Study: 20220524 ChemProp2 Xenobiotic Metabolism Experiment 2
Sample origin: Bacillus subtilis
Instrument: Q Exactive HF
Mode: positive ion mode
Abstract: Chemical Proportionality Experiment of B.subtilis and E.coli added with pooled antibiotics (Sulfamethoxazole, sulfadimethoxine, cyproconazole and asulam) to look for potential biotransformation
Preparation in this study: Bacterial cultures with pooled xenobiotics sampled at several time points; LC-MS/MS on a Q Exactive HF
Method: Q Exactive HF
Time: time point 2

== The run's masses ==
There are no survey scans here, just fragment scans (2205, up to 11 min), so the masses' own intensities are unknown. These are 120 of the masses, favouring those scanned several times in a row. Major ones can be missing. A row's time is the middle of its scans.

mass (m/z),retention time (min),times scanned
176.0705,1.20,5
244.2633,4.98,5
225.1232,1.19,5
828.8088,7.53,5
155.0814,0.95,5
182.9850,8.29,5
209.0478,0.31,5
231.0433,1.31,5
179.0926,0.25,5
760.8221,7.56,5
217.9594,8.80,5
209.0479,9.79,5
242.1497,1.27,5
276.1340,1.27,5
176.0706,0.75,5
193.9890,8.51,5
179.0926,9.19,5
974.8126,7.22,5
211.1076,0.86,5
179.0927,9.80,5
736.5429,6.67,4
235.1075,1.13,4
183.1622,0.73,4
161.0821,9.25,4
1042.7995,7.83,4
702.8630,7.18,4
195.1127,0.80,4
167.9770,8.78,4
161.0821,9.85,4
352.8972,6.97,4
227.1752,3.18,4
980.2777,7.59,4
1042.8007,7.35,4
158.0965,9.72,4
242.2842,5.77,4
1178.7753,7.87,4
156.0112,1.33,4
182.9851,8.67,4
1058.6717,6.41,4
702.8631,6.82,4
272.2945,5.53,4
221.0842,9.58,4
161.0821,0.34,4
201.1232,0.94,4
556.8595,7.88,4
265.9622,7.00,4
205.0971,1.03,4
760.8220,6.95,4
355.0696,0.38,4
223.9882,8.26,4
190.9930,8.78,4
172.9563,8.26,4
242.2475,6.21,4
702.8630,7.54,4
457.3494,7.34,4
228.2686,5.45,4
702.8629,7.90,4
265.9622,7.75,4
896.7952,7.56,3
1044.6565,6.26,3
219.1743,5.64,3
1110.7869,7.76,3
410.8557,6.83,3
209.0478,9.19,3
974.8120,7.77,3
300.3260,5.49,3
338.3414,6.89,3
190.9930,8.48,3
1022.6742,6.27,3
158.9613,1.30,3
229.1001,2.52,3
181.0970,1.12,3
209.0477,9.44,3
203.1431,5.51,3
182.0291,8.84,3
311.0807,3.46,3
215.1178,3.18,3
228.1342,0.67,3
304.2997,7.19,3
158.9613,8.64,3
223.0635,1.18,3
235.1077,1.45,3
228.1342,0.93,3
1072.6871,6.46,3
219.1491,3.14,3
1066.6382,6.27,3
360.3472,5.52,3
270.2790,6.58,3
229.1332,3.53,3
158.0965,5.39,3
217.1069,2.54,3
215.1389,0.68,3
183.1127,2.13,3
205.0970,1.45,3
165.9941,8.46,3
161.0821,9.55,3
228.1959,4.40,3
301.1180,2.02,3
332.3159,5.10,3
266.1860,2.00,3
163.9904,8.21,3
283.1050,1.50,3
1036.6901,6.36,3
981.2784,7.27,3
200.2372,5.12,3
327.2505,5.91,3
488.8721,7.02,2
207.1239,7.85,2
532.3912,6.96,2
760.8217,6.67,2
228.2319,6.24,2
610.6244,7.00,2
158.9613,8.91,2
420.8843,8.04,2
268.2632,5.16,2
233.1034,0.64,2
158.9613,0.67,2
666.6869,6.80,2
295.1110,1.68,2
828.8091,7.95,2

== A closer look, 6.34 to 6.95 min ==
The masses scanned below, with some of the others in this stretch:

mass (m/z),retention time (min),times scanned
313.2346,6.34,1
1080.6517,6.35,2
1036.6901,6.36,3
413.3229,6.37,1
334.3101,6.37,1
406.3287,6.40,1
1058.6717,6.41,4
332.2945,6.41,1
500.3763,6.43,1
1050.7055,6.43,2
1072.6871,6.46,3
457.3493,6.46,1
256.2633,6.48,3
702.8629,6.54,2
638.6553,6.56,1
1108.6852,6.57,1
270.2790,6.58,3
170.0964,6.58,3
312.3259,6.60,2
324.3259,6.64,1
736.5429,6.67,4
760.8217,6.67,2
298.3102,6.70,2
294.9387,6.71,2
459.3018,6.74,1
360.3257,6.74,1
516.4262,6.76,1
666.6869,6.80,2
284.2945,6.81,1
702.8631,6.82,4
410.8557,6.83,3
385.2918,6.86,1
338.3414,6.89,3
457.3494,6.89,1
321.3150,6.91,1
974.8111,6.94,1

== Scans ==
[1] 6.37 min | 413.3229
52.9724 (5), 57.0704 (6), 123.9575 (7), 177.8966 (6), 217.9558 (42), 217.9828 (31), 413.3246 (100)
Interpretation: Best ion formula, uncertain: C22H46NaO5+. This ion alone may not settle the call.

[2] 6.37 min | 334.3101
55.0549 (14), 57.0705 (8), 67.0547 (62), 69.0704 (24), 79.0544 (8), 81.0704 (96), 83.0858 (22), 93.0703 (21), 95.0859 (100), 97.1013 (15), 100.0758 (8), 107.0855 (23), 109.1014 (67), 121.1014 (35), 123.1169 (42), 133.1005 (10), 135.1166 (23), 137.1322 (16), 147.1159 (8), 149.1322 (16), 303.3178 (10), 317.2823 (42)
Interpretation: Ion formula C22H40NO+; adduct and structure open. Confidence 1.00.
Peak formulas, by exact mass: m/z 55.0549 C4H7+ | m/z 57.0705 C4H9+ | m/z 67.0547 C5H7+ | m/z 69.0704 C5H9+ | m/z 79.0544 C6H7+ | m/z 81.0704 C6H9+ | m/z 83.0858 C6H11+ | m/z 93.0703 C7H9+ | m/z 95.0859 C7H11+ | m/z 97.1013 C7H13+ | m/z 100.0758 C5H10NO+ | m/z 107.0855 C8H11+ | m/z 109.1014 C8H13+ | m/z 121.1014 C9H13+ | m/z 123.1169 C9H15+ | m/z 133.1005 C10H13+ | m/z 135.1166 C10H15+ | m/z 137.1322 C10H17+ | m/z 147.1159 C11H15+ | m/z 149.1322 C11H17+

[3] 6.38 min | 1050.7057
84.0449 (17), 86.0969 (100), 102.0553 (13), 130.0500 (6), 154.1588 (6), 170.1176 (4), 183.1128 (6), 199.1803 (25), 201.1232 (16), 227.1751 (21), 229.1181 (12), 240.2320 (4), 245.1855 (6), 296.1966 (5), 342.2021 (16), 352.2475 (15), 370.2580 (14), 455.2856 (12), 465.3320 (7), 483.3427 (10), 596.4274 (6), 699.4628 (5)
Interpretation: Ion C54H96N7O13+, likely [M+H]+ of C54H95N7O13; structure open. Confidence 0.98.
Peak formulas, by exact mass: m/z 84.0449 C4H6NO+ | m/z 86.0969 C5H12N+ | m/z 102.0553 C4H8NO2+ | m/z 130.0500 C5H8NO3+ | m/z 154.1588 C10H20N+ | m/z 170.1176 C9H16NO2+ | m/z 183.1128 C9H15N2O2+ | m/z 199.1803 C11H23N2O+ | m/z 201.1232 C9H17N2O3+ | m/z 227.1751 C12H23N2O2+ | m/z 229.1181 C10H17N2O4+ | m/z 240.2320 C15H30NO+ | m/z 245.1855 C12H25N2O3+ | m/z 296.1966 C15H26N3O3+ | m/z 342.2021 C16H28N3O5+ | m/z 352.2475 C20H34NO4+ | m/z 370.2580 C20H36NO5+ | m/z 465.3320 C26H45N2O5+
Candidates for C54H95N7O13 [M+H]+, with the chance of each: CC(C)CCCCCCCCCC1CC(=O)NC(CCC(=O)O)C(=O)NC(CC(C)C)C(=O)NC(CC(C)C)C(=O)NC(CC(C)C)C(=O)NC(CC(=O)O)C(=O)NC(CC(C)C)C(=O)NC(CC(C)C)C(=O)O1 (in silico): 19% | [Ile4,7]Surfactin, CCCCCCCCCCCCC1CC(=O)NC(CCC(=O)O)C(=O)NC(CC(C)C)C(=O)NC(CC(C)C)C(=O)NC(C(C)CC)C(=O)NC(CC(=O)O)C(=O)NC(CC(C)C)C(=O)NC(C(C)CC)C(=O)O1: 3% | not listed: 78%

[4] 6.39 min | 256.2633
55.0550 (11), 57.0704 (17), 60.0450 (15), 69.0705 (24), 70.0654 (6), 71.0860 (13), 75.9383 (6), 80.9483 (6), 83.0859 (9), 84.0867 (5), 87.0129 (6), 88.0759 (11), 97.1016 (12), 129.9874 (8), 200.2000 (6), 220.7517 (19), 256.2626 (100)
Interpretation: Ion formula C16H34NO+; adduct and structure open. Confidence 1.00.
Peak formulas, by exact mass: m/z 55.0550 C4H7+ | m/z 57.0704 C4H9+ | m/z 60.0450 C2H6NO+ | m/z 69.0705 C5H9+ | m/z 70.0654 C4H8N+ | m/z 71.0860 C5H11+ | m/z 83.0859 C6H11+ | m/z 88.0759 C4H10NO+ | m/z 97.1016 C7H13+ | m/z 256.2626 precursor

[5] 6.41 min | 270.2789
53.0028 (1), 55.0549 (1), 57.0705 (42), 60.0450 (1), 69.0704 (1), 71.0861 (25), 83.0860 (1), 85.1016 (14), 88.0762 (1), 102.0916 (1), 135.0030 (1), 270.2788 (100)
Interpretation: Ion formula C17H36NO+; adduct and structure open. Confidence 1.00.
Peak formulas, by exact mass: m/z 57.0705 C4H9+ | m/z 71.0861 C5H11+ | m/z 85.1016 C6H13+ | m/z 270.2788 precursor

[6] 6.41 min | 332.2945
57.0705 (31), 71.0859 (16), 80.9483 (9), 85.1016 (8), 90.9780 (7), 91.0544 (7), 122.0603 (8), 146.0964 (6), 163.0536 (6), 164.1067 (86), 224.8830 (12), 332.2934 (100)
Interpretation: Ion C22H38NO+, likely [M+H]+ of C22H37NO; structure open. Confidence 0.89.
Peak formulas, by exact mass: m/z 57.0705 C4H9+ | m/z 71.0859 C5H11+ | m/z 85.1016 C6H13+ | m/z 91.0544 C7H7+ | m/z 122.0603 C7H8NO+ | m/z 146.0964 C10H12N+ | m/z 164.1067 C10H14NO+ | m/z 332.2934 precursor
Candidates for C22H37NO [M+H]+, with the chance of each: N-dodecyl-4-propan-2-ylbenzamide, CCCCCCCCCCCCNC(=O)c1ccc(C(C)C)cc1: 8% | CCCCCCCCCCCCNC(=O)c1ccc(CCC)cc1 (in silico): 5% | not listed: 87%

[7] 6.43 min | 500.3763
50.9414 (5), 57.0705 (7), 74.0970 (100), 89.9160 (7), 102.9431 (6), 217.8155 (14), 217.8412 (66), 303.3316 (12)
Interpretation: Low-mass fragments fit 74.0970 C4H12N+, 57.0705 C4H9+.

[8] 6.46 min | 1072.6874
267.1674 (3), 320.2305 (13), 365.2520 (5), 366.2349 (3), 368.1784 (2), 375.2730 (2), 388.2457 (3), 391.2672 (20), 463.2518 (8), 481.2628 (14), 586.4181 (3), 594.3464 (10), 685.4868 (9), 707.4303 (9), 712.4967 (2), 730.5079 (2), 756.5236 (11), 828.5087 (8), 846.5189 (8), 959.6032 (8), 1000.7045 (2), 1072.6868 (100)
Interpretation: Appears at about the same time as scan 3, and the two masses fit one molecule, C54H95N7O13, as [M+H]+ there and [M+Na]+ here. Surfactin D, CC(C)CCCCCCCCCCC1CC(=O)NC(CCC(=O)O)C(=O)NC(CC(C)C)C(=O)NC(CC(C)C)C(=O)NC(C(C)C)C(=O)NC(CC(=O)O)C(=O)NC(CC(C)C)C(=O)NC(CC(C)C)C(=O)O1 or a close isomer (C54H95N7O13, [M+Na]+). Confidence 0.92. Likely class: Peptidomimetics.
Peak formulas, by exact mass: m/z 267.1674 C12H24N2NaO3+ | m/z 366.2349 C14H32N5O6+ | m/z 1072.6868 precursor
Candidates for C54H95N7O13 [M+Na]+, with the chance of each: Surfactin D, CC(C)CCCCCCCCCCC1CC(=O)NC(CCC(=O)O)C(=O)NC(CC(C)C)C(=O)NC(CC(C)C)C(=O)NC(C(C)C)C(=O)NC(CC(=O)O)C(=O)NC(CC(C)C)C(=O)NC(CC(C)C)C(=O)O1: 35% | CCC(C)CCCCCCCCC1CC(=O)NC(CCC(=O)OC)C(=O)NC(CC(C)C)C(=O)NC(CC(C)C)C(=O)NC(C(C)C)C(=O)NC(CC(=O)O)C(=O)NC(CC(C)C)C(=O)NC(CC(C)C)C(=O)O1: 9% | CCCC1NC(=O)C(CCC(=O)O)NC(=O)CC(CCCCCCCCCCCC(C)C)OC(=O)C(C(C)C)NC(=O)C(CC(C)C)NC(=O)C(CC(=O)O)NC(=O)C(CC(C)C)NC(=O)C(CC(C)C)NC1=O: 7% | CCC(C)C1NC(=O)C(CC(C)C)NC(=O)C(CC(=O)O)NC(=O)C(C(C)C)NC(=O)C(CC(C)C)NC(=O)C(CC(C)C)NC(=O)C(CCC(=O)O)NC(=O)CC(CCCCCCCCCCC(C)C)OC1=O (in silico): 4% | CCC(C)CCCCCCCCC1CC(=O)NC(CCC(=O)OC)C(=O)NC(CC(C)C)C(=O)NC(CC(C)C)C(=O)NC(C(C)C)C(=O)NC(CC(=O)O)C(=O)NC(CC(C)C)C(=O)NC(C(C)CC)C(=O)O1: 4% | not listed: 41%

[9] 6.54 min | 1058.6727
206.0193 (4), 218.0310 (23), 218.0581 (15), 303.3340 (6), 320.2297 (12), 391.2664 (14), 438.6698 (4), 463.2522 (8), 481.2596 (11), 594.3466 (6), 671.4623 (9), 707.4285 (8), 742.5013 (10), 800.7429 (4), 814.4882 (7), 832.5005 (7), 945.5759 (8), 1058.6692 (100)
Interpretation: Ion C53H93N7NaO13+, likely [M+Na]+ of C53H93N7O13; structure open. Confidence 0.93.
Peak formulas, by exact mass: m/z 218.0581 C13H9NNaO+ | m/z 320.2297 C13H30N5O4+ | m/z 391.2664 C16H35N6O5+ | m/z 945.5759 C48H82N4NaO13+ | m/z 1058.6692 precursor
Candidates for C53H93N7O13 [M+Na]+, with the chance of each: CC(C)CCCCCCCCCCC1OC(=O)C(CC(C)C)NC(=O)C(CC(C)C)NC(=O)C(CC(=O)O)NC(=O)C(C(C)C)NC(=O)C(CC(C)C)NC(=O)C(CC(C)C)NC(=O)C(CCC(=O)O)NC1=O: 13% | CCCCCCCCCCCCC1CC(=O)NC(CCC(=O)O)C(=O)NC(CC(C)C)C(=O)NC(CC(C)C)C(=O)NC(C(C)C)C(=O)NC(CC(=O)O)C(=O)NC(CC(C)C)C(=O)NC(CC(C)C)C(=O)O1: 7% | [Ile7]-surfactin, CCC(C)C1NC(=O)C(CC(C)C)NC(=O)C(CC(=O)O)NC(=O)C(C(C)C)NC(=O)C(CC(C)C)NC(=O)C(CC(C)C)NC(=O)C(CCC(=O)O)NC(=O)CC(CCCCCCCCCC(C)C)OC1=O: 4% | CCC(C)CCCCCCCCC1CC(=O)NC(CCC(=O)O)C(=O)NC(CC(C)C)C(=O)NC(CC(C)C)C(=O)NC(C(C)C)C(=O)NC(CC(=O)O)C(=O)NC(CC(C)C)C(=O)NC(C(C)CC)C(=O)O1: 4% | Surfactin C, CC(C)CCCCCCCCCC1CC(O)=NC(CCC(=O)O)C(O)=NC(CC(C)C)C(O)=NC(CC(C)C)C(O)=NC(C(C)C)C(O)=NC(CC(=O)O)C(O)=NC(CC(C)C)C(O)=NC(CC(C)C)C(=O)O1: 4% | not listed: 68%

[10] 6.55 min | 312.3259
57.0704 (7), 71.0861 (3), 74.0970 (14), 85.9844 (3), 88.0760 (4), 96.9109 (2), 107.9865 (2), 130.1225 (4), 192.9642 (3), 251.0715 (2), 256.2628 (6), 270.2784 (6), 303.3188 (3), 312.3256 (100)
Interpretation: Ion C20H42NO+, likely [M+H]+ of C20H41NO; structure open. Confidence 0.72.
Peak formulas, by exact mass: m/z 57.0704 C4H9+ | m/z 71.0861 C5H11+ | m/z 74.0970 C4H12N+ | m/z 88.0760 C4H10NO+ | m/z 130.1225 C7H16NO+ | m/z 256.2628 C16H34NO+ loss of C4H8 | m/z 270.2784 C17H36NO+ loss of C3H6 | m/z 312.3256 precursor
Candidates for C20H41NO [M+H]+, with the chance of each: N,N-diethylhexadecanamide, CCCCCCCCCCCCCCCC(=O)N(CC)CC: 8% | N,N-dibutyldodecanamide, CCCCCCCCCCCC(=O)N(CCCC)CCCC: 5% | N-propylheptadecanamide, CCCCCCCCCCCCCCCCC(=O)NCCC: 5% | N-butylhexadecanamide, CCCCCCCCCCCCCCCC(=O)NCCCC: 5% | not listed: 77%

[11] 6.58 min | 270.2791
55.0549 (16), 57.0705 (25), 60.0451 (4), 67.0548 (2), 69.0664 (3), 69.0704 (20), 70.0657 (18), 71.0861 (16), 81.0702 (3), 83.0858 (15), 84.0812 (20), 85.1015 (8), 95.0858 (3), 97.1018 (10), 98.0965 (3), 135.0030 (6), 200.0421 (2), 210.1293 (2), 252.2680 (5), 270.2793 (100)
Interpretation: Ion formula C17H36NO+; adduct and structure open. Confidence 1.00.
Peak formulas, by exact mass: m/z 55.0549 C4H7+ | m/z 57.0705 C4H9+ | m/z 60.0451 C2H6NO+ | m/z 67.0548 C5H7+ | m/z 69.0704 C5H9+ | m/z 70.0657 C4H8N+ | m/z 71.0861 C5H11+ | m/z 81.0702 C6H9+ | m/z 83.0858 C6H11+ | m/z 84.0812 C5H10N+ | m/z 85.1015 C6H13+ | m/z 95.0858 C7H11+ | m/z 97.1018 C7H13+ | m/z 98.0965 C6H12N+ | m/z 252.2680 C17H34N+ loss of H2O | m/z 270.2793 precursor

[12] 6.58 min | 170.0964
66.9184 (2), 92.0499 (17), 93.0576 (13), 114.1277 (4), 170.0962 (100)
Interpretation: Ion formula C12H12N+; adduct and structure open. Confidence 1.00.
Peak formulas, by exact mass: m/z 92.0499 C6H6N+ loss of C6H6 | m/z 93.0576 C6H7N+• | m/z 170.0962 precursor

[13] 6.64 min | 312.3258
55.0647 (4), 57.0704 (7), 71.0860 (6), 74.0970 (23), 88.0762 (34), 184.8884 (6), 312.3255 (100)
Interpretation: Ion C20H42NO+, likely [M+H]+ of C20H41NO; structure open. Confidence 0.95.
Peak formulas, by exact mass: m/z 57.0704 C4H9+ | m/z 71.0860 C5H11+ | m/z 74.0970 C4H12N+ | m/z 88.0762 C4H10NO+ | m/z 312.3255 precursor

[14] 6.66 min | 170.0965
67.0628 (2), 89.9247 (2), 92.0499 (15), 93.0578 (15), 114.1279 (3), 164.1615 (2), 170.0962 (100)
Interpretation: Ion formula C12H12N+; adduct and structure open. Confidence 1.00.
Peak formulas, by exact mass: m/z 92.0499 C6H6N+ loss of C6H6 | m/z 93.0578 C6H7N+• | m/z 170.0962 precursor

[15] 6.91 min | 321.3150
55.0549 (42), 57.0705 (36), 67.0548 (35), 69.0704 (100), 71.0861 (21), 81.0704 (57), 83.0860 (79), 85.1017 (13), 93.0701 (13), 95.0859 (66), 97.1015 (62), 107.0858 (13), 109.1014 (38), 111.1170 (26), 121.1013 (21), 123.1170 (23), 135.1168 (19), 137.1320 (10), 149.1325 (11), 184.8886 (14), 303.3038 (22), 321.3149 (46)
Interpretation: Ion formula C22H41O+; adduct and structure open. Confidence 1.00.
Peak formulas, by exact mass: m/z 55.0549 C4H7+ | m/z 57.0705 C4H9+ | m/z 67.0548 C5H7+ | m/z 69.0704 C5H9+ | m/z 71.0861 C5H11+ | m/z 81.0704 C6H9+ | m/z 83.0860 C6H11+ | m/z 85.1017 C6H13+ | m/z 93.0701 C7H9+ | m/z 95.0859 C7H11+ | m/z 97.1015 C7H13+ | m/z 107.0858 C8H11+ | m/z 109.1014 C8H13+ | m/z 111.1170 C8H15+ | m/z 121.1013 C9H13+ | m/z 123.1170 C9H15+ | m/z 135.1168 C10H15+ | m/z 137.1320 C10H17+ | m/z 149.1325 C11H17+ | m/z 303.3038 C22H39+ loss of H2O | m/z 321.3149 precursor

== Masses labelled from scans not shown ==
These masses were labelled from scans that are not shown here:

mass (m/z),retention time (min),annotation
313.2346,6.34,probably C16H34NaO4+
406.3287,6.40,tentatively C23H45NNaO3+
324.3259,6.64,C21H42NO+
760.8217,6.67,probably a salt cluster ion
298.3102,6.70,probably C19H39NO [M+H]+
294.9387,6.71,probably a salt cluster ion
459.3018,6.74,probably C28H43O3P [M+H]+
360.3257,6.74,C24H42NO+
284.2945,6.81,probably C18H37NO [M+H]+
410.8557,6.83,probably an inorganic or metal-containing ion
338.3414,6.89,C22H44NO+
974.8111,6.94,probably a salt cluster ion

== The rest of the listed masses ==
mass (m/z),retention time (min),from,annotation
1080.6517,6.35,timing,probably [M+2Na-H]+ of the molecule that gives 1058.6717 (C53H93N7O13)
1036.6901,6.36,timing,probably [M+H]+ of the molecule that gives 1058.6717 (C53H93N7O13)
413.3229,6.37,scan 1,tentatively C22H46NaO5+
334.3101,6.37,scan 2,C22H40NO+
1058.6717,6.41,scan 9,probably C53H93N7O13 [M+Na]+
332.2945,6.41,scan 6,probably C22H37NO [M+H]+
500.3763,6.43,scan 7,unknown
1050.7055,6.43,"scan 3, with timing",probably [M+H]+ of the molecule that gives 1072.6871 (Surfactin D or an isomer)
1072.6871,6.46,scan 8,"Surfactin D or an isomer, C54H95N7O13 [M+Na]+"
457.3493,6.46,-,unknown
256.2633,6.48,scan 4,C16H34NO+
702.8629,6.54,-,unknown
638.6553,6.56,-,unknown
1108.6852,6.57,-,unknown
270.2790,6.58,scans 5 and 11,C17H36NO+
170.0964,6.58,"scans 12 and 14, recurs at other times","C12H12N+ (perhaps background, or a peak's tail)"
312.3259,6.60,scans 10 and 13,probably C20H41NO [M+H]+
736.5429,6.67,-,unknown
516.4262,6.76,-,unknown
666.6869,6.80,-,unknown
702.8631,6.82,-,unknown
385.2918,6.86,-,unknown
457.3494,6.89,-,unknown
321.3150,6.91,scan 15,C22H41O+

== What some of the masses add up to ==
- At 6.41 min, 3 masses probably come from one molecule, C53H93N7O13: 1058.6717 [M+Na]+, 1036.6901 [M+H]+ and 1080.6517 [M+2Na-H]+.
- At 6.46 min, 2 masses probably come from one molecule, Surfactin D or an isomer (C54H95N7O13): 1072.6871 [M+Na]+ and 1050.7055 [M+H]+.